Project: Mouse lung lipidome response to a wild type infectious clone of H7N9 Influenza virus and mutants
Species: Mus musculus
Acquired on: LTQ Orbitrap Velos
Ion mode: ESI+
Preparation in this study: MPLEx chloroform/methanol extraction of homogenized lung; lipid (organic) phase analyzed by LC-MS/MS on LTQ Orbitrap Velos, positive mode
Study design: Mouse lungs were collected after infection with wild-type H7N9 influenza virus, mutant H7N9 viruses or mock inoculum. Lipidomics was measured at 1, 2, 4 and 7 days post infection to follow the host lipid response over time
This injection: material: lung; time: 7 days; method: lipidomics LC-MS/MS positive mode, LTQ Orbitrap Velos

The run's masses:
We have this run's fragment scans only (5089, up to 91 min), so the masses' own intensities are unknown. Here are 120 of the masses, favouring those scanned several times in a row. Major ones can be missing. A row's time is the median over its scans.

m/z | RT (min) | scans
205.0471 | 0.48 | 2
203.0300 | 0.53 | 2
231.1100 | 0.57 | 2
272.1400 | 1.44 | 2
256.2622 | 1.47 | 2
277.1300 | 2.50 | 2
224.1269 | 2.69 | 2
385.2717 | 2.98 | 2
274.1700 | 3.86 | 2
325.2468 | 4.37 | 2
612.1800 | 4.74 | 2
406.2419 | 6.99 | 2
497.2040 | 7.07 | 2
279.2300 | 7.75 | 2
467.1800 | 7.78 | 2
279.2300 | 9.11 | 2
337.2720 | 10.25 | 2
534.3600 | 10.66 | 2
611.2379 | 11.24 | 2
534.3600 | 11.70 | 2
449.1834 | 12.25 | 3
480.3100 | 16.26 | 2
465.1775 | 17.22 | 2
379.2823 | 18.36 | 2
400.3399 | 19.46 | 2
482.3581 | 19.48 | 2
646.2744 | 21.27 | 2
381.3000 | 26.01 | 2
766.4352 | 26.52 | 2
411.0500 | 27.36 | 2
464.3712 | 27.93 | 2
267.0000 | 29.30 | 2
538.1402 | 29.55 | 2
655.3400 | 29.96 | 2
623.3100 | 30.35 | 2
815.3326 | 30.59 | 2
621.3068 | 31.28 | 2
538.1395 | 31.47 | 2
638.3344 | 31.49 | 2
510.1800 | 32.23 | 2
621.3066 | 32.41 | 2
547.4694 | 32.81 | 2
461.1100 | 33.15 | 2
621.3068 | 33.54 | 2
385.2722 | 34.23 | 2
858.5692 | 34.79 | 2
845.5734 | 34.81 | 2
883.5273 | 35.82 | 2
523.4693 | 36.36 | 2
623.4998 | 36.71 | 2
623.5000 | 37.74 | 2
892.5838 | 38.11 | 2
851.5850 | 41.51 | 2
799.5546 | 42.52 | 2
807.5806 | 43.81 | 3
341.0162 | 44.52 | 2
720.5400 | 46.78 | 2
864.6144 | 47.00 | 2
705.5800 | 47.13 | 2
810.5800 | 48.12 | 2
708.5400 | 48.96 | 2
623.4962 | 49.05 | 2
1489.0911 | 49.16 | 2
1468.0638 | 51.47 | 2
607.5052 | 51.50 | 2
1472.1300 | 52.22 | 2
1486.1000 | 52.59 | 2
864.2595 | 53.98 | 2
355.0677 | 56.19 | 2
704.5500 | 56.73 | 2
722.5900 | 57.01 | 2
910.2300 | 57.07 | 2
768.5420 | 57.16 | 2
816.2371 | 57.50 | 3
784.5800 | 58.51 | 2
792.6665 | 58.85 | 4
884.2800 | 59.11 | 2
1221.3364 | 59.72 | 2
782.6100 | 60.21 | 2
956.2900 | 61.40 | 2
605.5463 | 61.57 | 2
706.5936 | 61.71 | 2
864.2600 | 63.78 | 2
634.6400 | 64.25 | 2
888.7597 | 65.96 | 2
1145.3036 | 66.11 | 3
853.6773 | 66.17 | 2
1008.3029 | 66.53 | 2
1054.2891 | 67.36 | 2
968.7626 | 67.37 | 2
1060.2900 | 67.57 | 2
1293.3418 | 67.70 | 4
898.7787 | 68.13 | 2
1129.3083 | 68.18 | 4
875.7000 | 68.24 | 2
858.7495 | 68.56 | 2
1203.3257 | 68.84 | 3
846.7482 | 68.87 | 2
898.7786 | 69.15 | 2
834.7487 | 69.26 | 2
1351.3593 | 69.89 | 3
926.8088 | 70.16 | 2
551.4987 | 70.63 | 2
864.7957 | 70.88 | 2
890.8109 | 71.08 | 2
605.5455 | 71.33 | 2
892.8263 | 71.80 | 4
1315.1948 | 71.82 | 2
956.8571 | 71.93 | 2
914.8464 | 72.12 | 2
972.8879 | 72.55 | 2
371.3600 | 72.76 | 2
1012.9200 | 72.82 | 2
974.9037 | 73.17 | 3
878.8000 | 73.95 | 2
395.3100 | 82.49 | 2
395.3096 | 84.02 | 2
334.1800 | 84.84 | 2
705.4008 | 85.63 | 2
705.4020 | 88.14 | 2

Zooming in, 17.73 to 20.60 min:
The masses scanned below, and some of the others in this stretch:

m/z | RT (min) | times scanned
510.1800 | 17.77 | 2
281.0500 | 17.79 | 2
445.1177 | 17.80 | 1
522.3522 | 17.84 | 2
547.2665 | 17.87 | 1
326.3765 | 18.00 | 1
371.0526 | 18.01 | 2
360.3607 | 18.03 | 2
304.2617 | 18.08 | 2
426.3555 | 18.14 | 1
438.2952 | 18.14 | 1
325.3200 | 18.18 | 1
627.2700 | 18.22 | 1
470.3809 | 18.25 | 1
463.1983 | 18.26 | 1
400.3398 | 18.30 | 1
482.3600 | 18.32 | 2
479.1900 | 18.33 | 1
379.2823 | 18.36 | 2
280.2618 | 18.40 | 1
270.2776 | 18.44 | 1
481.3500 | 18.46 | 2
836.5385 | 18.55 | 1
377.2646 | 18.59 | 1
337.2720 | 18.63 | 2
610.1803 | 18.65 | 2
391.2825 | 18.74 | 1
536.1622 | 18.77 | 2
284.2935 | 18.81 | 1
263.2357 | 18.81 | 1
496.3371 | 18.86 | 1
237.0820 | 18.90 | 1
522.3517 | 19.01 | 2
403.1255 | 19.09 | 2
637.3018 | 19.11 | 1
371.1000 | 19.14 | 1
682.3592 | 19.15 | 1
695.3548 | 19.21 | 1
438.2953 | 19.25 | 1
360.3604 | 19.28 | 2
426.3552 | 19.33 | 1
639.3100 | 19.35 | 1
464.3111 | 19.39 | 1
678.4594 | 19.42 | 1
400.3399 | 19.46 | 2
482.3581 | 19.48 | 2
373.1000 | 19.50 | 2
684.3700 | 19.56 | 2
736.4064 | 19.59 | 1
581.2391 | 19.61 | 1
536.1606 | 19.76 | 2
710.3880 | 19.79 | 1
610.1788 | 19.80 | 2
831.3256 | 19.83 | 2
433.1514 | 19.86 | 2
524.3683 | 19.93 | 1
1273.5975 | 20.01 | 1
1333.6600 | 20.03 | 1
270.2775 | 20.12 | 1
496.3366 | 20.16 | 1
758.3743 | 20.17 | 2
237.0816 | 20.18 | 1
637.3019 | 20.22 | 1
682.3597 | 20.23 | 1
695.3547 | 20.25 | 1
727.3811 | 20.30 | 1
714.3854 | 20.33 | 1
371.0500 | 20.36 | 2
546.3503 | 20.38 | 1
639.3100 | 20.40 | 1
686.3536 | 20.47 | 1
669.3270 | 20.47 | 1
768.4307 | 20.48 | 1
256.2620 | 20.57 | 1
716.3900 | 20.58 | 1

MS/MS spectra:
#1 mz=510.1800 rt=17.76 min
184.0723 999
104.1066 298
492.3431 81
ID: By mass alone: 104.1066 C5H14NO+. Candidate ion formulas, none certain: C20H32NO14+, score 0.34.

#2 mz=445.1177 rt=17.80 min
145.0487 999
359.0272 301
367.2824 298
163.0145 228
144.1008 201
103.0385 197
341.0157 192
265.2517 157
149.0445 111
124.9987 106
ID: Likely siloxane background ion.

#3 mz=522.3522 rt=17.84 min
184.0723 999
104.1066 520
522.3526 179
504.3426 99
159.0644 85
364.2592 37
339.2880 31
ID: [M+H]+ of LPC 18:1, C26H52NO7P (rule-based lipid annotation).
Peak formulas, by exact mass:
- m/z 522.3526 C26H53NO7P+ precursor
- m/z 504.3426 C26H51NO6P+ (H2O lost)
- m/z 184.0723 C5H15NO4P+
- m/z 159.0644 C7H11O4+
- m/z 104.1066 C5H14NO+

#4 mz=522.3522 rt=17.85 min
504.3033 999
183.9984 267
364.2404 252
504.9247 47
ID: Composition C26H53NO7P+; not identified further. This scan alone may not settle the call. Some main peaks are unassigned, so the spectrum may be mixed.

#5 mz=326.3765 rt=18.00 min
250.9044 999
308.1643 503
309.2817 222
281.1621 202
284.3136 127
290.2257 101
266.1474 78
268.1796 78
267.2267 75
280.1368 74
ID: Best ion formula, uncertain: C22H48N+.

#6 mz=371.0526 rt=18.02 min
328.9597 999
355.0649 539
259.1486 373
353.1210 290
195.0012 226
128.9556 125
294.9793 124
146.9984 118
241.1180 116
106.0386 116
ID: Likely metal adduct ion. This scan alone may not settle the call.

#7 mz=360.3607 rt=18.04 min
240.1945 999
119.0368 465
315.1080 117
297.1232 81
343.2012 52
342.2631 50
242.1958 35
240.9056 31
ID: Composition C25H46N+; not identified further. This scan alone may not settle the call. Some main peaks are unassigned, so the spectrum may be mixed.

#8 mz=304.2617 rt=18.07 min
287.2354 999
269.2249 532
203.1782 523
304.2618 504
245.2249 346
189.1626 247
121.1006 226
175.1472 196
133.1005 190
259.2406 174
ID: Composition C20H34NO+; not identified further. Class: Fatty Acyls.
Peak formulas, by exact mass:
- m/z 304.2618 C20H34NO+ precursor
- m/z 287.2354 C20H31O+ (NH3 lost)
- m/z 269.2249 C20H29+ (H2O + NH3 lost)
- m/z 259.2406 C19H31+ (CH3NO lost)
- m/z 245.2249 C18H29+ (C2H5NO lost)
- m/z 203.1782 C15H23+ (C5H11NO lost)
- m/z 189.1626 C14H21+ (C6H13NO lost)
- m/z 175.1472 C13H19+ (C7H15NO lost)
- m/z 133.1005 C10H13+ (C10H21NO lost)
- m/z 121.1006 C9H13+ (C11H21NO lost)

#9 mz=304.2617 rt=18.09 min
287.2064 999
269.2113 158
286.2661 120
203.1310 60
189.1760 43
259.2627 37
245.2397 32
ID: Composition C20H34NO+; not identified further. This scan alone may not settle the call. Some main peaks are unassigned, so the spectrum may be mixed.

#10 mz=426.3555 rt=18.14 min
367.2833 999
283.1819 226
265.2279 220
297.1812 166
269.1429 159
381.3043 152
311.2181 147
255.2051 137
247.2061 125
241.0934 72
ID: Best ion formula, uncertain: C25H48NO4+.

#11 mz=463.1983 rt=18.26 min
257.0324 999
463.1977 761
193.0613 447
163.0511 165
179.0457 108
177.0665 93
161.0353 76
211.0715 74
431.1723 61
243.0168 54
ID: Candidate ion formulas, none certain: C21H37O7P2+, score 0.22.

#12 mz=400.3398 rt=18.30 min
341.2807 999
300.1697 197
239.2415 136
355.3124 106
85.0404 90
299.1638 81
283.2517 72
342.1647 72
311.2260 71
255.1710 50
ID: Best ion formula, uncertain: C23H46NO4+. Some main peaks are unassigned, so the spectrum may be mixed.

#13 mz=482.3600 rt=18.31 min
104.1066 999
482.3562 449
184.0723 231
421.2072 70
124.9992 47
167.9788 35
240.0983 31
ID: C24H52NO6P, seen as [M+H]+: LPC O-16:0. The spectrum does not separate it from PC O-16:0. (ether lysophosphatidylcholine).
Peak formulas, by exact mass:
- m/z 482.3562 C24H53NO6P+ precursor
- m/z 240.0983 C8H19NO5P+
- m/z 184.0723 C5H15NO4P+
- m/z 124.9992 C2H6O4P+
- m/z 104.1066 C5H14NO+

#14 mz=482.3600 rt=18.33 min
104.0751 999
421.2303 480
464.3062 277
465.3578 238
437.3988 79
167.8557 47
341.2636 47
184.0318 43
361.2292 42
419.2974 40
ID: Likely the lipid LPC O-16:0 (C24H52NO6P, [M+H]+). This scan alone may not settle the call.

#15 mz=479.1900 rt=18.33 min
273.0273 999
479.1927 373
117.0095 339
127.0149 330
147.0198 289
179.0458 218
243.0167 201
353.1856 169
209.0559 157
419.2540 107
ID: Likely formula C21H36O8P2 ([M+H]+, ion C21H37O8P2+).
Peak formulas, by exact mass:
- m/z 479.1927 C21H37O8P2+ precursor
- m/z 353.1856 C19H30O4P+ (C2H7O4P lost)
- m/z 273.0273 C7H15O7P2+
- m/z 243.0167 C6H13O6P2+
- m/z 209.0559 C7H14O5P+
- m/z 179.0458 C6H12O4P+
- m/z 147.0198 C5H8O3P+
- m/z 127.0149 C2H8O4P+
Candidates for C21H36O8P2 [M+H]+, with the chance of each:
- COP(=O)(OC)OCC1(CO)COP(Oc2ccc(C(C)(C)C)cc2C(C)(C)C)OC1 (in silico) 13%
- not listed 87%

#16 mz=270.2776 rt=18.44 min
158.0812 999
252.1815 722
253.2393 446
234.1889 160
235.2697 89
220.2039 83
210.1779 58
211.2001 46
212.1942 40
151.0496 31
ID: Best ion formula, uncertain: C17H36NO+. Some main peaks are unassigned, so the spectrum may be mixed.

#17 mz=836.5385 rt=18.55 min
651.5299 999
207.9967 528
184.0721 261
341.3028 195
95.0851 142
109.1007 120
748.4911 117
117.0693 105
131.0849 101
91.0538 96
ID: Level 3: PS 40:6 | C46H78NO10P | [M+H]+.
Peak formulas, by exact mass:
- m/z 748.4911 C42H71NO8P+ (C4H8O2 lost)
- m/z 341.3028 C21H41O3+
- m/z 131.0849 C10H11+
- m/z 117.0693 C9H9+
- m/z 109.1007 C8H13+
- m/z 95.0851 C7H11+
- m/z 91.0538 C7H7+

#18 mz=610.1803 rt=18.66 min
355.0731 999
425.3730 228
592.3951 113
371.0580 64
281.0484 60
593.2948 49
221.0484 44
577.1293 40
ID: Likely siloxane background ion. This scan alone may not settle the call.

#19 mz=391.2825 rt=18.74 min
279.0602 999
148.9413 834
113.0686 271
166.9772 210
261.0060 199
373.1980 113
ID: Best ion formula, uncertain: C24H39O4+. This scan alone may not settle the call. Some main peaks are unassigned, so the spectrum may be mixed.

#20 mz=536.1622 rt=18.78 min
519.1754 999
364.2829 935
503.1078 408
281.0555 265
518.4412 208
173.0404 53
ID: Likely siloxane background ion. This scan alone may not settle the call.

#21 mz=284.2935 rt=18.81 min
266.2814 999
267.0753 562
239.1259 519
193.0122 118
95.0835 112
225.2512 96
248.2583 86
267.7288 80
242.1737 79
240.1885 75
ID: Best ion formula, uncertain: C18H38NO+. Some main peaks are unassigned, so the spectrum may be mixed.

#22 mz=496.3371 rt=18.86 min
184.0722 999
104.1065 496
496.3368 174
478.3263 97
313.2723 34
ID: Fragments are those of a lysophosphatidylcholine. Mass fits LPC 16:0, C24H50NO7P, as [M+H]+.
Peak formulas, by exact mass:
- m/z 496.3368 C24H51NO7P+ precursor
- m/z 478.3263 C24H49NO6P+ (H2O lost)
- m/z 184.0722 C5H15NO4P+
- m/z 104.1065 C5H14NO+

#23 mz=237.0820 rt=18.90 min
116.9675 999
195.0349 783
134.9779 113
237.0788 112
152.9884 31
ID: Likely inorganic or metal-containing ion.

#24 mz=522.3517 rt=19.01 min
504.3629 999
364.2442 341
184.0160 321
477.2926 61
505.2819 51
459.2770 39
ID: Composition C26H53NO7P+; not identified further. This scan alone may not settle the call. Some main peaks are unassigned, so the spectrum may be mixed.

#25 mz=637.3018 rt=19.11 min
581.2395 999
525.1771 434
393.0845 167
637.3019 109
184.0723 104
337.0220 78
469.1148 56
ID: Losses from the precursor: C4H8 to 581.2395. Candidate ion formulas, none certain: C29H49O15+, score 0.81. If right, neutral C29H48O15, [M+H]+. Assuming C29H49O15+: assigned product ions: 581.2395 C25H41O15+, 525.1771 C21H33O15+, 469.1148 C17H25O15+, 393.0845 C11H21O15+.

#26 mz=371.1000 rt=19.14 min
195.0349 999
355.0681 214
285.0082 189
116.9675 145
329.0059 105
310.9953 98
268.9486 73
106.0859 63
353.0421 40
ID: Likely siloxane background ion. This scan alone may not settle the call.

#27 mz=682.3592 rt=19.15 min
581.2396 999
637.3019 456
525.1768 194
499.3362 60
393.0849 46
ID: Losses from the precursor: C2H7N to 637.3019. Candidate ion formulas, none certain: C31H56NO15+, score 0.68. Assuming C31H56NO15+: assigned ions: 637.3019 C29H49O15+, 581.2396 C25H41O15+, 525.1768 C21H33O15+, 393.0849 C11H21O15+.

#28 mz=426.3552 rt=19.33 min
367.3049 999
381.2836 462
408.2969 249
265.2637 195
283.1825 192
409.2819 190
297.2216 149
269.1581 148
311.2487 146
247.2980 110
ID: Best ion formula, uncertain: C25H48NO4+.

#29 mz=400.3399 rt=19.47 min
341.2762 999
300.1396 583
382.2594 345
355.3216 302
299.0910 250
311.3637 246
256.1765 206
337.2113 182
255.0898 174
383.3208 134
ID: Best ion formula, uncertain: C23H46NO4+. Some main peaks are unassigned, so the spectrum may be mixed.

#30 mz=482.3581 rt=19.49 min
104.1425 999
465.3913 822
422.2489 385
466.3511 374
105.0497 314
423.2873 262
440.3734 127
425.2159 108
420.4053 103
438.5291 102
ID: Composition C24H53NO6P+; not identified further. This scan alone may not settle the call. Some main peaks are unassigned, so the spectrum may be mixed.

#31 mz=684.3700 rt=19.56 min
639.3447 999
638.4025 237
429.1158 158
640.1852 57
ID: Likely siloxane background ion. This scan alone may not settle the call.

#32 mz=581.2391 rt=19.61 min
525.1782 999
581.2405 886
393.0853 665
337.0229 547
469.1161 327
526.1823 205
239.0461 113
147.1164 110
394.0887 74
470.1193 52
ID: Losses from the precursor: C4H8 to 525.1782. By mass alone: 147.1164 C11H15+.

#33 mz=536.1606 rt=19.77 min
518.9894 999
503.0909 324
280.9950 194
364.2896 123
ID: Likely siloxane background ion. This scan alone may not settle the call.

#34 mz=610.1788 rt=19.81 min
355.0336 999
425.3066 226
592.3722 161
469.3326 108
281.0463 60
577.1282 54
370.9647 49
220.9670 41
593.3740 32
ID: Likely siloxane background ion. This scan alone may not settle the call.

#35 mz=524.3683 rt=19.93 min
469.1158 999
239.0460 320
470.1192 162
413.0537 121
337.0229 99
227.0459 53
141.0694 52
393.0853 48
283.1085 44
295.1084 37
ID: Composition C26H55NO7P+; not identified further. Some main peaks are unassigned, so the spectrum may be mixed.

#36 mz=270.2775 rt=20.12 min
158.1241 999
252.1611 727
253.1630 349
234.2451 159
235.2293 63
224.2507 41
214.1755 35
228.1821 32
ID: Best ion formula, uncertain: C17H36NO+. Some main peaks are unassigned, so the spectrum may be mixed.

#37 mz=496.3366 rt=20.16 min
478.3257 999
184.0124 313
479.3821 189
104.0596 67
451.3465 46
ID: Best ion formula, uncertain: C24H51NO7P+. This scan alone may not settle the call.
Peak formulas, by exact mass:
- m/z 478.3257 C24H49NO6P+ (H2O lost)

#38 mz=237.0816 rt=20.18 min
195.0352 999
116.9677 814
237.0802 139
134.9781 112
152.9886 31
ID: Likely inorganic or metal-containing ion.

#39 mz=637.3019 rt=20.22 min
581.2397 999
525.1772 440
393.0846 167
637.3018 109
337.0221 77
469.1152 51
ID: Losses from the precursor: C4H8 to 581.2397. Candidate ion formulas, none certain: C29H49O15+, score 0.85. If right, neutral C29H48O15, [M+H]+. Assuming C29H49O15+: assigned product ions: 581.2397 C25H41O15+, 525.1772 C21H33O15+, 469.1152 C17H25O15+, 393.0846 C11H21O15+.

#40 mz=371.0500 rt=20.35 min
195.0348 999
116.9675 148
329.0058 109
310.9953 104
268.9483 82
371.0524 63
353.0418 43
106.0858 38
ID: Likely metal adduct ion. This scan alone may not settle the call.

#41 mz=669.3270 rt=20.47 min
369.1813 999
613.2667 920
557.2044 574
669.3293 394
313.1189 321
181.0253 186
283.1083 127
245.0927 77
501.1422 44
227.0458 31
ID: Losses from the precursor: C4H8 to 613.2667. Candidate ion formulas, none certain: C41H46N2NaO5+, score 0.13.

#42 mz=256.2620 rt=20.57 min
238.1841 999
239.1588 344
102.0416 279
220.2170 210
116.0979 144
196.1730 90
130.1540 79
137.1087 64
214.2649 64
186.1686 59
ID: Best ion formula, uncertain: C16H34NO+. Some main peaks are unassigned, so the spectrum may be mixed.

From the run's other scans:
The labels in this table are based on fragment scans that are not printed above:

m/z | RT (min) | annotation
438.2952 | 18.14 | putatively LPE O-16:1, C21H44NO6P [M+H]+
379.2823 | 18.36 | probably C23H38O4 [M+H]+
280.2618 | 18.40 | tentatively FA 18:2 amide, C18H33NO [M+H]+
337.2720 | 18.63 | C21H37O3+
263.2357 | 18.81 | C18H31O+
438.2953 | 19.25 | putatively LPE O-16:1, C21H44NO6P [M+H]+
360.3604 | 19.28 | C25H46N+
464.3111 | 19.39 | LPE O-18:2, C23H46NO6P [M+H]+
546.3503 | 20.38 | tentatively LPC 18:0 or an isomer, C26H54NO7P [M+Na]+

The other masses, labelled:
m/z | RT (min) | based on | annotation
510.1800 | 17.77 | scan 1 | unknown
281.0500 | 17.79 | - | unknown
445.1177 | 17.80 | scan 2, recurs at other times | probably a siloxane background ion (perhaps background, or a peak's tail)
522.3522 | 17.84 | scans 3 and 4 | LPC 18:1, C26H52NO7P [M+H]+
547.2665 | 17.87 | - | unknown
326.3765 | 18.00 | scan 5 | tentatively C22H48N+
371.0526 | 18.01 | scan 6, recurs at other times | probably a metal adduct ion (perhaps background, or a peak's tail)
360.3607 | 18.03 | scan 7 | probably C25H46N+ (the spectrum may be mixed)
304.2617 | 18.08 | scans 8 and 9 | C20H34NO+
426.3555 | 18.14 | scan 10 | tentatively C25H48NO4+
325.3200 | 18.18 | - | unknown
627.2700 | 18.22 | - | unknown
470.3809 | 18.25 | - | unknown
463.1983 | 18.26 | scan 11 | unknown
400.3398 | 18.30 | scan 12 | tentatively C23H46NO4+ (the spectrum may be mixed)
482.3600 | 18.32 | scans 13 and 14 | putatively LPC O-16:0 or an isomer, C24H52NO6P [M+H]+
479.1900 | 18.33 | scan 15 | probably C21H36O8P2 [M+H]+
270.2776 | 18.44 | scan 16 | tentatively C17H36NO+ (the spectrum may be mixed)
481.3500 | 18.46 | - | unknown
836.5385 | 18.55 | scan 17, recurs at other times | PS 40:6, C46H78NO10P [M+H]+ (perhaps background, or a peak's tail)
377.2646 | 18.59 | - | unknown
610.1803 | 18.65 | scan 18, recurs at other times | probably a siloxane background ion (perhaps background, or a peak's tail)
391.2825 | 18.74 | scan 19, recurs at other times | tentatively C24H39O4+ (the spectrum may be mixed) (perhaps background, or a peak's tail)
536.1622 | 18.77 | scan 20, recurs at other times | probably a siloxane background ion (perhaps background, or a peak's tail)
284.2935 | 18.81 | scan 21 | tentatively C18H38NO+ (the spectrum may be mixed)
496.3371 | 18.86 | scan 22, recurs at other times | LPC 16:0, C24H50NO7P [M+H]+ (perhaps background, or a peak's tail)
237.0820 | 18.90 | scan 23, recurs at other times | probably an inorganic or metal-containing ion (perhaps background, or a peak's tail)
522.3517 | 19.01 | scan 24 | probably C26H53NO7P+ (the spectrum may be mixed)
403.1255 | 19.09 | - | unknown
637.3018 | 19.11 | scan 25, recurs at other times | unknown (perhaps background, or a peak's tail)
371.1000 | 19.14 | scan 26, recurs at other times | probably a siloxane background ion (perhaps background, or a peak's tail)
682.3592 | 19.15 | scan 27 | unknown
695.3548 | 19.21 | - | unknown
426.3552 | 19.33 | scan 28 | tentatively C25H48NO4+
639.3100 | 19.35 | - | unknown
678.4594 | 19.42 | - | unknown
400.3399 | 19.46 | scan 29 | tentatively C23H46NO4+ (the spectrum may be mixed)
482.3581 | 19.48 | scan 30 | probably C24H53NO6P+ (the spectrum may be mixed)
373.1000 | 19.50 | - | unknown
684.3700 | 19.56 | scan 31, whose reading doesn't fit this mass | unknown
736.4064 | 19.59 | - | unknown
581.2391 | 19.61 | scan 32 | unknown
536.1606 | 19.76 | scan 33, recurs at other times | probably a siloxane background ion (perhaps background, or a peak's tail)
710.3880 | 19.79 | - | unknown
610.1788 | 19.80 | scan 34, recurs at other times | probably a siloxane background ion (perhaps background, or a peak's tail)
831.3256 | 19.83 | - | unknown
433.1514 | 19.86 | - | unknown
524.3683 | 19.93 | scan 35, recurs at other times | probably C26H55NO7P+ (the spectrum may be mixed) (perhaps background, or a peak's tail)
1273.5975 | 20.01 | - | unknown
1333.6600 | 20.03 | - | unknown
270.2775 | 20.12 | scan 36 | tentatively C17H36NO+ (the spectrum may be mixed)
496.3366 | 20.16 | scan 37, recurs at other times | tentatively C24H51NO7P+ (perhaps background, or a peak's tail)
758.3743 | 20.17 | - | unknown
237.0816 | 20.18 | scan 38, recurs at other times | probably an inorganic or metal-containing ion (perhaps background, or a peak's tail)
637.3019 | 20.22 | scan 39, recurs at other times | unknown (perhaps background, or a peak's tail)
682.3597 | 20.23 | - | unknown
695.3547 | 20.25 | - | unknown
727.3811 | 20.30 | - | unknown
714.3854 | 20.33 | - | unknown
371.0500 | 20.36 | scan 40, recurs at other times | probably a metal adduct ion (perhaps background, or a peak's tail)
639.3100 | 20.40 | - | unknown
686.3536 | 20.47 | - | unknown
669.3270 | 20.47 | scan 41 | unknown
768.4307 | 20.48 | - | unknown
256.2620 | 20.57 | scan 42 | tentatively C16H34NO+ (the spectrum may be mixed)
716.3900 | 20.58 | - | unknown